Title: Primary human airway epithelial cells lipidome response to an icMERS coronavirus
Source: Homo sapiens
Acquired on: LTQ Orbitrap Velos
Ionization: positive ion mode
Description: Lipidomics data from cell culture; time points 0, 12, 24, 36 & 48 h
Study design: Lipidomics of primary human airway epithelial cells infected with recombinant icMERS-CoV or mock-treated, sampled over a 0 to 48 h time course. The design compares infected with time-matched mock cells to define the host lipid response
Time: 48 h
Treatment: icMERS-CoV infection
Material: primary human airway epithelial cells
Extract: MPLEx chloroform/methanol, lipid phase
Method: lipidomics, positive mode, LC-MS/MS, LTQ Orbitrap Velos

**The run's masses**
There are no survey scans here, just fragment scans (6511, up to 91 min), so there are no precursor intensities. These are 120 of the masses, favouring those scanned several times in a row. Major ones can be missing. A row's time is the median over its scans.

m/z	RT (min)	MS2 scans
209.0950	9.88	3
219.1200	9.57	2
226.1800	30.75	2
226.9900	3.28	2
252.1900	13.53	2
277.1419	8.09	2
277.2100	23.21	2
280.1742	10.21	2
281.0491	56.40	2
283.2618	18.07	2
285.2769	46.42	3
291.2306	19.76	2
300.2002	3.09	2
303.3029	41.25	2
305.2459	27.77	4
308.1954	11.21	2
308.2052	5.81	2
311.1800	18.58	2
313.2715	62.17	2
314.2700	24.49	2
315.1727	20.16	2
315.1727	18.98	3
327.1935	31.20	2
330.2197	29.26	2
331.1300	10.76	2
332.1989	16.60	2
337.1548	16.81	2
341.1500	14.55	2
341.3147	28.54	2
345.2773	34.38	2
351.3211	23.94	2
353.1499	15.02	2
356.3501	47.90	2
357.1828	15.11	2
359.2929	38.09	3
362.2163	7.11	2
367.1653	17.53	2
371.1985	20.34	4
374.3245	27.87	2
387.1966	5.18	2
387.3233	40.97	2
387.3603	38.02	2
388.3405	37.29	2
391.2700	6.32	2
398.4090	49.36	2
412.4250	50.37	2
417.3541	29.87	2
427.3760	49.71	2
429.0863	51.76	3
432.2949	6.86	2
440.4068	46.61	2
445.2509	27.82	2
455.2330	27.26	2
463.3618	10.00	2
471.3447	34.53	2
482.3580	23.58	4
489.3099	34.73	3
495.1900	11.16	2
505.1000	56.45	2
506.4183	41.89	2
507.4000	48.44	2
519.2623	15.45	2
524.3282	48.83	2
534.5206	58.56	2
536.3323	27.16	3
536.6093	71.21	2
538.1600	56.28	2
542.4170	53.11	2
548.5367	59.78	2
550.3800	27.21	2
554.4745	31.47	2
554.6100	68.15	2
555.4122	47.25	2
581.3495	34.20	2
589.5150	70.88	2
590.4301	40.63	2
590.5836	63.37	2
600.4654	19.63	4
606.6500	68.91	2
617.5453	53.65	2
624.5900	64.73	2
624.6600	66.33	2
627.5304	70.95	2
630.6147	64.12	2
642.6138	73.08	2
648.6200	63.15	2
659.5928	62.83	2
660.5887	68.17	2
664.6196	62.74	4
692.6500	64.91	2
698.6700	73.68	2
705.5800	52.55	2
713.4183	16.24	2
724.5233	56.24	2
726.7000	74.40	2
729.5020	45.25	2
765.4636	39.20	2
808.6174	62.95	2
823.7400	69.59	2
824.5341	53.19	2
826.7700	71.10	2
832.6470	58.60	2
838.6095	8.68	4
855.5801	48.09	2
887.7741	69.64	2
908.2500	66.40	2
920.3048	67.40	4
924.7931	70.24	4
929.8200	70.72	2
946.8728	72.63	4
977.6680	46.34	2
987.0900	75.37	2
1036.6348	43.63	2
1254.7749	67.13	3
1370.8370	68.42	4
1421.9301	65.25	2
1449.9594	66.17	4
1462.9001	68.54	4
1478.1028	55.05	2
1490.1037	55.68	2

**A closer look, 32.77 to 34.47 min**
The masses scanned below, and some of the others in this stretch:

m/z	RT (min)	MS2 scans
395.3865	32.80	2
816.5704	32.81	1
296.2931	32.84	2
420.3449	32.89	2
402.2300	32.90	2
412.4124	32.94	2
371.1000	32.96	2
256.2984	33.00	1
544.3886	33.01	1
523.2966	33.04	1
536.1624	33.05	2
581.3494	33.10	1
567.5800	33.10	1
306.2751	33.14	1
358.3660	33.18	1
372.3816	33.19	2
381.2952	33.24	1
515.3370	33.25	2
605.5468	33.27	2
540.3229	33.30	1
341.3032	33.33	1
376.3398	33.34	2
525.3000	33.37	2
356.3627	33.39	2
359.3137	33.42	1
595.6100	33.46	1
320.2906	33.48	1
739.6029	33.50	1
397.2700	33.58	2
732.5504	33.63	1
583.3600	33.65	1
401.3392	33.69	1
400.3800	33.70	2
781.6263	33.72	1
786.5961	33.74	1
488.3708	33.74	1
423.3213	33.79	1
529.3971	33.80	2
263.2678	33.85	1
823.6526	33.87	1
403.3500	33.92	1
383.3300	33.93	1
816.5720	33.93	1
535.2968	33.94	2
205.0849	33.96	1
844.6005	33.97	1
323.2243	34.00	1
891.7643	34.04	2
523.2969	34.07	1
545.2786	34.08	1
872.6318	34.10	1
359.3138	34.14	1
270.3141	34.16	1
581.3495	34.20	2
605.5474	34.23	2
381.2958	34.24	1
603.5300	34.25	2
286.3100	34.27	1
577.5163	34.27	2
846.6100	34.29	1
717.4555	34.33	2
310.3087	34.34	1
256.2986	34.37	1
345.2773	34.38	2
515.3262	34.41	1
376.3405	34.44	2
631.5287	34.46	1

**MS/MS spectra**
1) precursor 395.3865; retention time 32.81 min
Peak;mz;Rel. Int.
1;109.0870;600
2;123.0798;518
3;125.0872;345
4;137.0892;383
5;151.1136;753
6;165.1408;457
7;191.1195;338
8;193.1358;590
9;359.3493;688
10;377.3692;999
Ion formula C26H51O2+; adduct and structure open. This scan alone may not settle the call. Some main peaks are unassigned, so the spectrum may be mixed.

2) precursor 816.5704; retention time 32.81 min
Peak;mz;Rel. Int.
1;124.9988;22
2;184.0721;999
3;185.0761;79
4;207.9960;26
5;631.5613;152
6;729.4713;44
Lipid PS 38:2 (C44H82NO10P, [M+H]+); chains and positions are not fixed.
Annotated peaks:
- m/z 631.5613 C41H75O4+ (C3H8NO6P lost)
- m/z 184.0721 C5H15NO4P+

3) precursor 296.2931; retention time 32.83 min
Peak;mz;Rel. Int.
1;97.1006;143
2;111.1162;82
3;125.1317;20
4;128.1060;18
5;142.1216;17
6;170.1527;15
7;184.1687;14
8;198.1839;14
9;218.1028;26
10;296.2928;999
Likely formula C19H37NO ([M+H]+, ion C19H38NO+).
Annotated peaks:
- m/z 296.2928 C19H38NO+ (precursor)
- m/z 198.1839 C12H24NO+ (C7H14 lost)
- m/z 184.1687 C11H22NO+ (C8H16 lost)
- m/z 170.1527 C10H20NO+ (C9H18 lost)
- m/z 142.1216 C8H16NO+ (C11H22 lost)
- m/z 128.1060 C7H14NO+ (C12H24 lost)
- m/z 125.1317 C9H17+ (C10H21NO lost)
- m/z 111.1162 C8H15+ (C11H23NO lost)
- m/z 97.1006 C7H13+ (C12H25NO lost)

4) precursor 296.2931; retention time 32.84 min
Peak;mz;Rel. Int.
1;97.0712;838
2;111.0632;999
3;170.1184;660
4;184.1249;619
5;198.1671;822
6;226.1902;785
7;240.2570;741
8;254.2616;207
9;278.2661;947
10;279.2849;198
Ion formula C19H38NO+; adduct and structure open. This scan alone may not settle the call. Some main peaks are unassigned, so the spectrum may be mixed.

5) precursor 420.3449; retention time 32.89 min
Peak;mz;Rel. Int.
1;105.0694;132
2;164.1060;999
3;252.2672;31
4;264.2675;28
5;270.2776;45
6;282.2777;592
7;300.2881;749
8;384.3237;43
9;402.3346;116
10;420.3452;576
Likely formula C26H45NO3 ([M+H]+, ion C26H46NO3+).
Annotated peaks:
- m/z 420.3452 C26H46NO3+ (precursor)
- m/z 402.3346 C26H44NO2+ (H2O lost)
- m/z 384.3237 C26H42NO+ (2 H2O lost)
- m/z 300.2881 C18H38NO2+ (C8H8O lost)
- m/z 282.2777 C18H36NO+ (C8H10O2 lost)
- m/z 270.2776 C17H36NO+ (C9H10O2 lost)
- m/z 164.1060 C10H14NO+
- m/z 105.0694 C8H9+

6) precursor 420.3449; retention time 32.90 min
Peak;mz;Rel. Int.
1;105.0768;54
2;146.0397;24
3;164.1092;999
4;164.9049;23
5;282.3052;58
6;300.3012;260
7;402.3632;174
Ion formula probably C26H46NO3+. Some main peaks are unassigned, so the spectrum may be mixed.

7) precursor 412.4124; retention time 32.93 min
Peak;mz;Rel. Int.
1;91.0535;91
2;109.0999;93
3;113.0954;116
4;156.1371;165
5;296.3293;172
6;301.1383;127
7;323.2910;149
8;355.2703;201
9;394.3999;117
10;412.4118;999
Ion formula probably C26H54NO2+.
Annotated peaks:
- m/z 412.4118 C26H54NO2+ (precursor)
- m/z 394.3999 C26H52NO+ (H2O lost)
- m/z 296.3293 C20H42N+ (C6H12O2 lost)
- m/z 156.1371 C9H18NO+
- m/z 113.0954 C7H13O+
- m/z 109.0999 C8H13+
- m/z 91.0535 C7H7+

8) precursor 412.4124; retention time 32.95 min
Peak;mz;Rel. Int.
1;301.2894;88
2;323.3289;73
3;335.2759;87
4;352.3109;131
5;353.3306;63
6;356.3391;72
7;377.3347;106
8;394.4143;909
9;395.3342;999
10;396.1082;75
Ion formula probably C26H54NO2+. Some main peaks are unassigned, so the spectrum may be mixed.

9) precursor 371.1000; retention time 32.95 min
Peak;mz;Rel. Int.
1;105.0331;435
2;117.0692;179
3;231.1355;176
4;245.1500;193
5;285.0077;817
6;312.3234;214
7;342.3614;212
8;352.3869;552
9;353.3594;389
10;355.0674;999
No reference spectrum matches. No formula scored well. Fragments with one fitting formula: 117.0692 C9H9+.

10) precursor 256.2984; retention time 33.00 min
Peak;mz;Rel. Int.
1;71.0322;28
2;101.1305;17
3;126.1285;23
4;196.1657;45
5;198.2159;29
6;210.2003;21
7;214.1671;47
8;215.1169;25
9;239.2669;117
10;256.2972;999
Ion formula probably C17H38N+.

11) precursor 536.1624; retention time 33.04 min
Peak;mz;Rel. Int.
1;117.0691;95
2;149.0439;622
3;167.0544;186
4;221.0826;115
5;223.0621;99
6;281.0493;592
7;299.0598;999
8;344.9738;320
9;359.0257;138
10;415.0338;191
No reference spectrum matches. No formula scored well. Fragments with one fitting formula: 117.0691 C9H9+.

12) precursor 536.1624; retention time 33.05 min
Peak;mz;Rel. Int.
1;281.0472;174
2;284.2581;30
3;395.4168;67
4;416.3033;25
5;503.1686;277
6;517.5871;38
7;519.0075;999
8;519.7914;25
Likely siloxane background ion. This scan alone may not settle the call.

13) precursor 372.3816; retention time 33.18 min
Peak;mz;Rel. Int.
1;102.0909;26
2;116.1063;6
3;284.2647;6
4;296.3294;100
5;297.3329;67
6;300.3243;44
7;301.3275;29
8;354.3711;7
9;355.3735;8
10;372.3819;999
Ion formula probably C23H50NO2+.
Annotated peaks:
- m/z 372.3819 C23H50NO2+ (precursor)
- m/z 354.3711 C23H48NO+ (H2O lost)
- m/z 300.3243 C19H42NO+ (C4H8O lost)
- m/z 296.3294 C20H42N+ (C3H8O2 lost)
- m/z 116.1063 C6H14NO+
- m/z 102.0909 C5H12NO+

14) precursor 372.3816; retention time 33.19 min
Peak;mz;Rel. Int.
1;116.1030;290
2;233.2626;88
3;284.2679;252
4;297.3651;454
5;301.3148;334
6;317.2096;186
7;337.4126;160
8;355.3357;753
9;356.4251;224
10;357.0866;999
Ion formula probably C23H50NO2+.

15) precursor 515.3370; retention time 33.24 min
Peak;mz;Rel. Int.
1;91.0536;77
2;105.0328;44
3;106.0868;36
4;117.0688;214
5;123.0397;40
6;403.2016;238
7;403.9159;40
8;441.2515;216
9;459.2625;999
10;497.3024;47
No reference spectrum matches. No formula scored well. Fragments with one fitting formula: 117.0688 C9H9+, 91.0536 C7H7+.

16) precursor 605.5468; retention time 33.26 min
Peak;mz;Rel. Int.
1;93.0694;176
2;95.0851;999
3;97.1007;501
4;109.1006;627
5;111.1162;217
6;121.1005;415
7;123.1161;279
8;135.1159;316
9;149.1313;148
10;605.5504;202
Ion formula C39H73O4+; adduct and structure open.
Annotated peaks:
- m/z 605.5504 C39H73O4+ (precursor)
- m/z 149.1313 C11H17+
- m/z 135.1159 C10H15+
- m/z 123.1161 C9H15+
- m/z 121.1005 C9H13+
- m/z 111.1162 C8H15+
- m/z 109.1006 C8H13+
- m/z 97.1007 C7H13+
- m/z 95.0851 C7H11+
- m/z 93.0694 C7H9+

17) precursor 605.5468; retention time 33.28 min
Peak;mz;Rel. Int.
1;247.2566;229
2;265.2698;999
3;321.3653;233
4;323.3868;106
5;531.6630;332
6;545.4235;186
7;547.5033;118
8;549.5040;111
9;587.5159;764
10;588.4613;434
Ion formula C39H73O4+; adduct and structure open. This scan alone may not settle the call.

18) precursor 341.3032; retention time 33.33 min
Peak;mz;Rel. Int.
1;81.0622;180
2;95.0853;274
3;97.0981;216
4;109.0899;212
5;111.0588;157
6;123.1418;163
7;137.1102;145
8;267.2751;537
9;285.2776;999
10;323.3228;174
Ion formula C21H41O3+; adduct and structure open.

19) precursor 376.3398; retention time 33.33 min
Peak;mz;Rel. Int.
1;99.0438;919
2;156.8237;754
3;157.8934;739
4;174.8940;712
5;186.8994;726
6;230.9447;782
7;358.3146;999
Ion formula probably C21H46NO4+. This scan alone may not settle the call.

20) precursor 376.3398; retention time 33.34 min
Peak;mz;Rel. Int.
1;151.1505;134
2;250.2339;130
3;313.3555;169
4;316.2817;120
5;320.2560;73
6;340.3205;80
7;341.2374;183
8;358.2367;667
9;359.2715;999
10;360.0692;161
Ion formula probably C21H46NO4+. Some main peaks are unassigned, so the spectrum may be mixed.

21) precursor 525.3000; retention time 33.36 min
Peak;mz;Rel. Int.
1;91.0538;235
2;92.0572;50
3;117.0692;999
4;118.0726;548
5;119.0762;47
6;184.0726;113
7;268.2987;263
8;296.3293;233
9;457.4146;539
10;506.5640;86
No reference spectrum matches. No formula scored well. Fragments with one fitting formula: 117.0692 C9H9+, 91.0538 C7H7+. Possible markers: 91.0538 (benzyl or tropylium).

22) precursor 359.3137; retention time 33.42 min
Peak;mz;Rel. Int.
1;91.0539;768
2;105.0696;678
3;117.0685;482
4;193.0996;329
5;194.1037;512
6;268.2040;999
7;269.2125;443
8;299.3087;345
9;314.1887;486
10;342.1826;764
Ion formula probably C21H43O4+. This ion alone may not settle the call.

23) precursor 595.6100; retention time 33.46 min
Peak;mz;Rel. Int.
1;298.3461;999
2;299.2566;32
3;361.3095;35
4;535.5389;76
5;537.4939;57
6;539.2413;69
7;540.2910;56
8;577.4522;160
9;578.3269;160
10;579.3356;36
Ion formula probably C38H79N2O2+.
Annotated peaks:
- m/z 535.5389 C36H71O2+ (C2H8N2 lost)
- m/z 298.3461 C20H44N+

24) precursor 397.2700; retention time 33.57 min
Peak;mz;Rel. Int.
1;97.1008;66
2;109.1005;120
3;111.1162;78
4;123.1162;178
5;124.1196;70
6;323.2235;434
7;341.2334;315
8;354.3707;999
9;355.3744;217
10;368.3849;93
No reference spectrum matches. No formula scored well. Fragments with one fitting formula: 123.1162 C9H15+, 111.1162 C8H15+, 109.1005 C8H13+, 97.1008 C7H13+.

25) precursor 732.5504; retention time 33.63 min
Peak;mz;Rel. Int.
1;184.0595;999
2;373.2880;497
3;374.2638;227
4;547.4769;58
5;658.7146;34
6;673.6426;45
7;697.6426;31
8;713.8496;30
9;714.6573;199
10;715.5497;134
Ion formula probably C40H79NO8P+.
Annotated peaks:
- m/z 373.2880 C28H37+
- m/z 184.0595 C8H10NO4+

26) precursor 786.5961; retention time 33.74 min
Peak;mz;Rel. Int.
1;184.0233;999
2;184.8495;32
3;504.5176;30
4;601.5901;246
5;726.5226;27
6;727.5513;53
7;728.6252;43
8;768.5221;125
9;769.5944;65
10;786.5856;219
Ion formula probably C44H85NO8P+.
Annotated peaks:
- m/z 601.5901 C41H77O2+ (C3H8NO6P lost)
- m/z 184.0233 C7H6NO5+

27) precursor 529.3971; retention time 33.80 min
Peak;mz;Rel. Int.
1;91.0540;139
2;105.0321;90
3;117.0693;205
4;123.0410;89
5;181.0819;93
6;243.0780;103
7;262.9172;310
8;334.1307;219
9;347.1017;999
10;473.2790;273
Ion formula C32H53N2O4+; adduct and structure open. This ion alone may not settle the call.

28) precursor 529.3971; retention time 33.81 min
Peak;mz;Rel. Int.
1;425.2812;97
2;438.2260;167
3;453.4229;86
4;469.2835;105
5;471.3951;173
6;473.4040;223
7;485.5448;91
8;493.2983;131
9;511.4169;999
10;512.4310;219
Ion formula C32H53N2O4+; adduct and structure open. This ion alone may not settle the call.

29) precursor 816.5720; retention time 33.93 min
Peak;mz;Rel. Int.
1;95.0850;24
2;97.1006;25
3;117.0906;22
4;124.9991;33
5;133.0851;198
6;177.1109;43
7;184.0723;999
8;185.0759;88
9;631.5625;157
Lipid PS 38:2 (C44H82NO10P, [M+H]+); chains and positions are not fixed.
Annotated peaks:
- m/z 631.5625 C41H75O4+ (C3H8NO6P lost)
- m/z 184.0723 C5H15NO4P+

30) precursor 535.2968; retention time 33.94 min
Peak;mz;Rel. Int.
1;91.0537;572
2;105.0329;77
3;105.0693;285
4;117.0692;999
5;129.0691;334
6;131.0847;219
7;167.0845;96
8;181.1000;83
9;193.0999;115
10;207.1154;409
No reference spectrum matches. Formula candidates: C40H39O+, score 0.37; C28H43N2O8+, score 0.11. Fragments with one fitting formula: 131.0847 C10H11+, 129.0691 C10H9+, 117.0692 C9H9+, 105.0693 C8H9+, 91.0537 C7H7+. Possible markers: 91.0537 (benzyl or tropylium).

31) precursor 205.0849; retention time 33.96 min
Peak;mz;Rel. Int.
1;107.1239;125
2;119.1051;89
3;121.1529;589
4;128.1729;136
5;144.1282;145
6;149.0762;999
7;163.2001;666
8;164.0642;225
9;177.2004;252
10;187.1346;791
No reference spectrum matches. No formula scored well.

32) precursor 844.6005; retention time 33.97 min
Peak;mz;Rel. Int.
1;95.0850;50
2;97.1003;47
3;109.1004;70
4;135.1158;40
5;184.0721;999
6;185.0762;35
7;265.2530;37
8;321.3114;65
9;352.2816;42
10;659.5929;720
Fragments are those of a phosphatidylserine. Mass fits PS 40:2, C46H86NO10P, as [M+H]+.
Annotated peaks:
- m/z 659.5929 C43H79O4+ (C3H8NO6P lost)
- m/z 352.2816 C21H38NO3+
- m/z 135.1158 C10H15+
- m/z 109.1004 C8H13+
- m/z 97.1003 C7H13+
- m/z 95.0850 C7H11+

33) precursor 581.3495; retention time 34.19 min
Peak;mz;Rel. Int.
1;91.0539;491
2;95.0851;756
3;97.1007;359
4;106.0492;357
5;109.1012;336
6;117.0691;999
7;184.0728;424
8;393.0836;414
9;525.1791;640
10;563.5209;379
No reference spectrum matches. No formula scored well. Fragments with one fitting formula: 117.0691 C9H9+, 109.1012 C8H13+, 106.0492 C3H8NO3+, 97.1007 C7H13+, 95.0851 C7H11+, 91.0539 C7H7+. Possible markers: 91.0539 (benzyl or tropylium).

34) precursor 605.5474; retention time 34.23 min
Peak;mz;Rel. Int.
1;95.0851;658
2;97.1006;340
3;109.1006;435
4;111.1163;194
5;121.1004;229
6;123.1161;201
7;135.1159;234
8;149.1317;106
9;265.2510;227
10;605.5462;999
Ion formula C39H73O4+; adduct and structure open.
Annotated peaks:
- m/z 605.5462 C39H73O4+ (precursor)
- m/z 265.2510 C18H33O+
- m/z 149.1317 C11H17+
- m/z 135.1159 C10H15+
- m/z 123.1161 C9H15+
- m/z 121.1004 C9H13+
- m/z 111.1163 C8H15+
- m/z 109.1006 C8H13+
- m/z 97.1006 C7H13+
- m/z 95.0851 C7H11+

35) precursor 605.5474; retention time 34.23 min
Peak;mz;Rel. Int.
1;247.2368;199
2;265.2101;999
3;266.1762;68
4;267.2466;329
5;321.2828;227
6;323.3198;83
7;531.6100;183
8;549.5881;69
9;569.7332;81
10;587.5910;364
Ion formula probably C39H73O4+.

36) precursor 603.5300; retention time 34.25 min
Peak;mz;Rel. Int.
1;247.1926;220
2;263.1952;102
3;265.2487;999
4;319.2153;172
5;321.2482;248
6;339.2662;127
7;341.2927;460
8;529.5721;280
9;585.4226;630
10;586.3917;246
Ion formula C39H71O4+; adduct and structure open. This scan alone may not settle the call.

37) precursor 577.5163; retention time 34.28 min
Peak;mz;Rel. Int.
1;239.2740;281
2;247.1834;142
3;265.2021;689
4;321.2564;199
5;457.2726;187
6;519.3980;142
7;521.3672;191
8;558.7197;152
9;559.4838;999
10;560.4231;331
Ion formula C37H69O4+; adduct and structure open. This scan alone may not settle the call.

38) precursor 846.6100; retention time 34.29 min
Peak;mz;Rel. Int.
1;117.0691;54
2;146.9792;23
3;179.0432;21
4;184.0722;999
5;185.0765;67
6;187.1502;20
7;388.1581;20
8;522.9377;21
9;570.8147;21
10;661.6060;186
Tentatively the lipid PS 40:2 (C46H86NO10P, [M+H]+). What was isolated is the M+2 isotope of that ion.

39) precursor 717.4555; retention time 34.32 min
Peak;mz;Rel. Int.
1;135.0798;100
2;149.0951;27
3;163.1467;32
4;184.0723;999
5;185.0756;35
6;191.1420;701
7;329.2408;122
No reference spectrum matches. Formula candidates: C40H66N2O7P+, score 0.34. Fragments with one fitting formula: 135.0798 C9H11O+.

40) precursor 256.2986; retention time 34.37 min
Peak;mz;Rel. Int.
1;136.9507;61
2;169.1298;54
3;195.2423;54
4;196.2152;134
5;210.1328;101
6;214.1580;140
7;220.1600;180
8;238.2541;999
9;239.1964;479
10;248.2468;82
Ion formula probably C17H38N+. Some main peaks are unassigned, so the spectrum may be mixed.

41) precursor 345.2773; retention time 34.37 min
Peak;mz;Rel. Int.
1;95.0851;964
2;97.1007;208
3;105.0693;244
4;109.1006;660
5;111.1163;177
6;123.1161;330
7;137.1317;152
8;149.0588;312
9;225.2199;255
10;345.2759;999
Ion formula C23H37O2+; adduct and structure open.
Annotated peaks:
- m/z 345.2759 C23H37O2+ (precursor)
- m/z 225.2199 C15H29O+ (C8H8O lost)
- m/z 149.0588 C9H9O2+ (C14H28 lost)
- m/z 137.1317 C10H17+
- m/z 123.1161 C9H15+
- m/z 111.1163 C8H15+
- m/z 109.1006 C8H13+
- m/z 105.0693 C8H9+
- m/z 97.1007 C7H13+
- m/z 95.0851 C7H11+

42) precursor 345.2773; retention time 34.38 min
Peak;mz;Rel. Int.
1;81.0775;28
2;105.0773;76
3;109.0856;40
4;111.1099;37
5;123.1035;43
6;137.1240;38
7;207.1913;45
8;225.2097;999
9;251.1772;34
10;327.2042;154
Ion formula C23H37O2+; adduct and structure open. This scan alone may not settle the call. Some main peaks are unassigned, so the spectrum may be mixed.

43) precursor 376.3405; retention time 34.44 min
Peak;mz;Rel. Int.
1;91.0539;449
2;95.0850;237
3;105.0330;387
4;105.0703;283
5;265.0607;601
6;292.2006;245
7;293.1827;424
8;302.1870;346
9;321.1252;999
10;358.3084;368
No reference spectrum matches. No formula scored well. Fragments with one fitting formula: 95.0850 C7H11+, 91.0539 C7H7+. Possible markers: 91.0539 (benzyl or tropylium).

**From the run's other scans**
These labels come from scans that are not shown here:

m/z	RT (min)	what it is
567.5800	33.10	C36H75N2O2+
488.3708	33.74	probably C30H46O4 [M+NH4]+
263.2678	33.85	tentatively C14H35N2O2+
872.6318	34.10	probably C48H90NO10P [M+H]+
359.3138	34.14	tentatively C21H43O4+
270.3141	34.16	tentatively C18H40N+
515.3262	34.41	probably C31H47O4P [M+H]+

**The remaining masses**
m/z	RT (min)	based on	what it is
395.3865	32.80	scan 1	probably C26H51O2+ (the spectrum may be mixed)
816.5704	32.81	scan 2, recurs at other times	PS 38:2, C44H82NO10P [M+H]+ (perhaps background, or a peak's tail)
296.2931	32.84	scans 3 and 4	probably C19H37NO [M+H]+
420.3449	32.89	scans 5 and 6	probably C26H45NO3 [M+H]+
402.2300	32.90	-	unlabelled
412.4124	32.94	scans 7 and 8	tentatively C26H54NO2+
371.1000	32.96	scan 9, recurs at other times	unlabelled (perhaps background, or a peak's tail)
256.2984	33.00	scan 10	tentatively C17H38N+
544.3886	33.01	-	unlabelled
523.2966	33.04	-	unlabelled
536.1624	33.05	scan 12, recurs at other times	probably a siloxane background ion (perhaps background, or a peak's tail)
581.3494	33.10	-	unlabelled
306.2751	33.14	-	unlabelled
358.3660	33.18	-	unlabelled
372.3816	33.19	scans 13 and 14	tentatively C23H50NO2+
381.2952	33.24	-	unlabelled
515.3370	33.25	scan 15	unlabelled
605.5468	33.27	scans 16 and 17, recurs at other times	C39H73O4+ (perhaps background, or a peak's tail)
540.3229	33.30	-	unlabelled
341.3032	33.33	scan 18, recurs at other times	probably C21H41O3+ (perhaps background, or a peak's tail)
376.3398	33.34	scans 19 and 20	tentatively C21H46NO4+
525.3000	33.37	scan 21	unlabelled
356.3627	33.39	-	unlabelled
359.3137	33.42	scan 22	tentatively C21H43O4+
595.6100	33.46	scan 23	tentatively C38H79N2O2+
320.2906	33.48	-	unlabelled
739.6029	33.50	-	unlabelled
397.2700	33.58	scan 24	unlabelled
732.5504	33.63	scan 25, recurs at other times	tentatively C40H79NO8P+ (perhaps background, or a peak's tail)
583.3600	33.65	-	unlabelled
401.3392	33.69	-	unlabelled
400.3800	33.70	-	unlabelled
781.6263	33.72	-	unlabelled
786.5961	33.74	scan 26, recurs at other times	tentatively C44H85NO8P+ (perhaps background, or a peak's tail)
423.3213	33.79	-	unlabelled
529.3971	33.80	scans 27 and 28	probably C32H53N2O4+
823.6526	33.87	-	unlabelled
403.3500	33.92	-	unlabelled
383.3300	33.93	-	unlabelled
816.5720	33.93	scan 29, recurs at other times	PS 38:2, C44H82NO10P [M+H]+ (perhaps background, or a peak's tail)
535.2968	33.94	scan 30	unlabelled
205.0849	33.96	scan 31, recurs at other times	unlabelled (perhaps background, or a peak's tail)
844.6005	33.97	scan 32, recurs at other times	PS 40:2, C46H86NO10P [M+H]+ (perhaps background, or a peak's tail)
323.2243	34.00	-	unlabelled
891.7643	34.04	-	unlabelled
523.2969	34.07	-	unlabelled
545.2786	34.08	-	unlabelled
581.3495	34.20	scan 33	unlabelled
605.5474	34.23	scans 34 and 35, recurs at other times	C39H73O4+ (perhaps background, or a peak's tail)
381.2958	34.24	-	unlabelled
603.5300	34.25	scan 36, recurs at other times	probably C39H71O4+ (perhaps background, or a peak's tail)
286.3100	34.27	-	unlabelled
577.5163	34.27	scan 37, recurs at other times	probably C37H69O4+ (perhaps background, or a peak's tail)
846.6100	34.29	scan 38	perhaps an isotope peak of C46H87NO10P+
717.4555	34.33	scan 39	unlabelled
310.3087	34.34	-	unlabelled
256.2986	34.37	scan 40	tentatively C17H38N+ (the spectrum may be mixed)
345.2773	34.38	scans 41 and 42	C23H37O2+
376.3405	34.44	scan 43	unlabelled
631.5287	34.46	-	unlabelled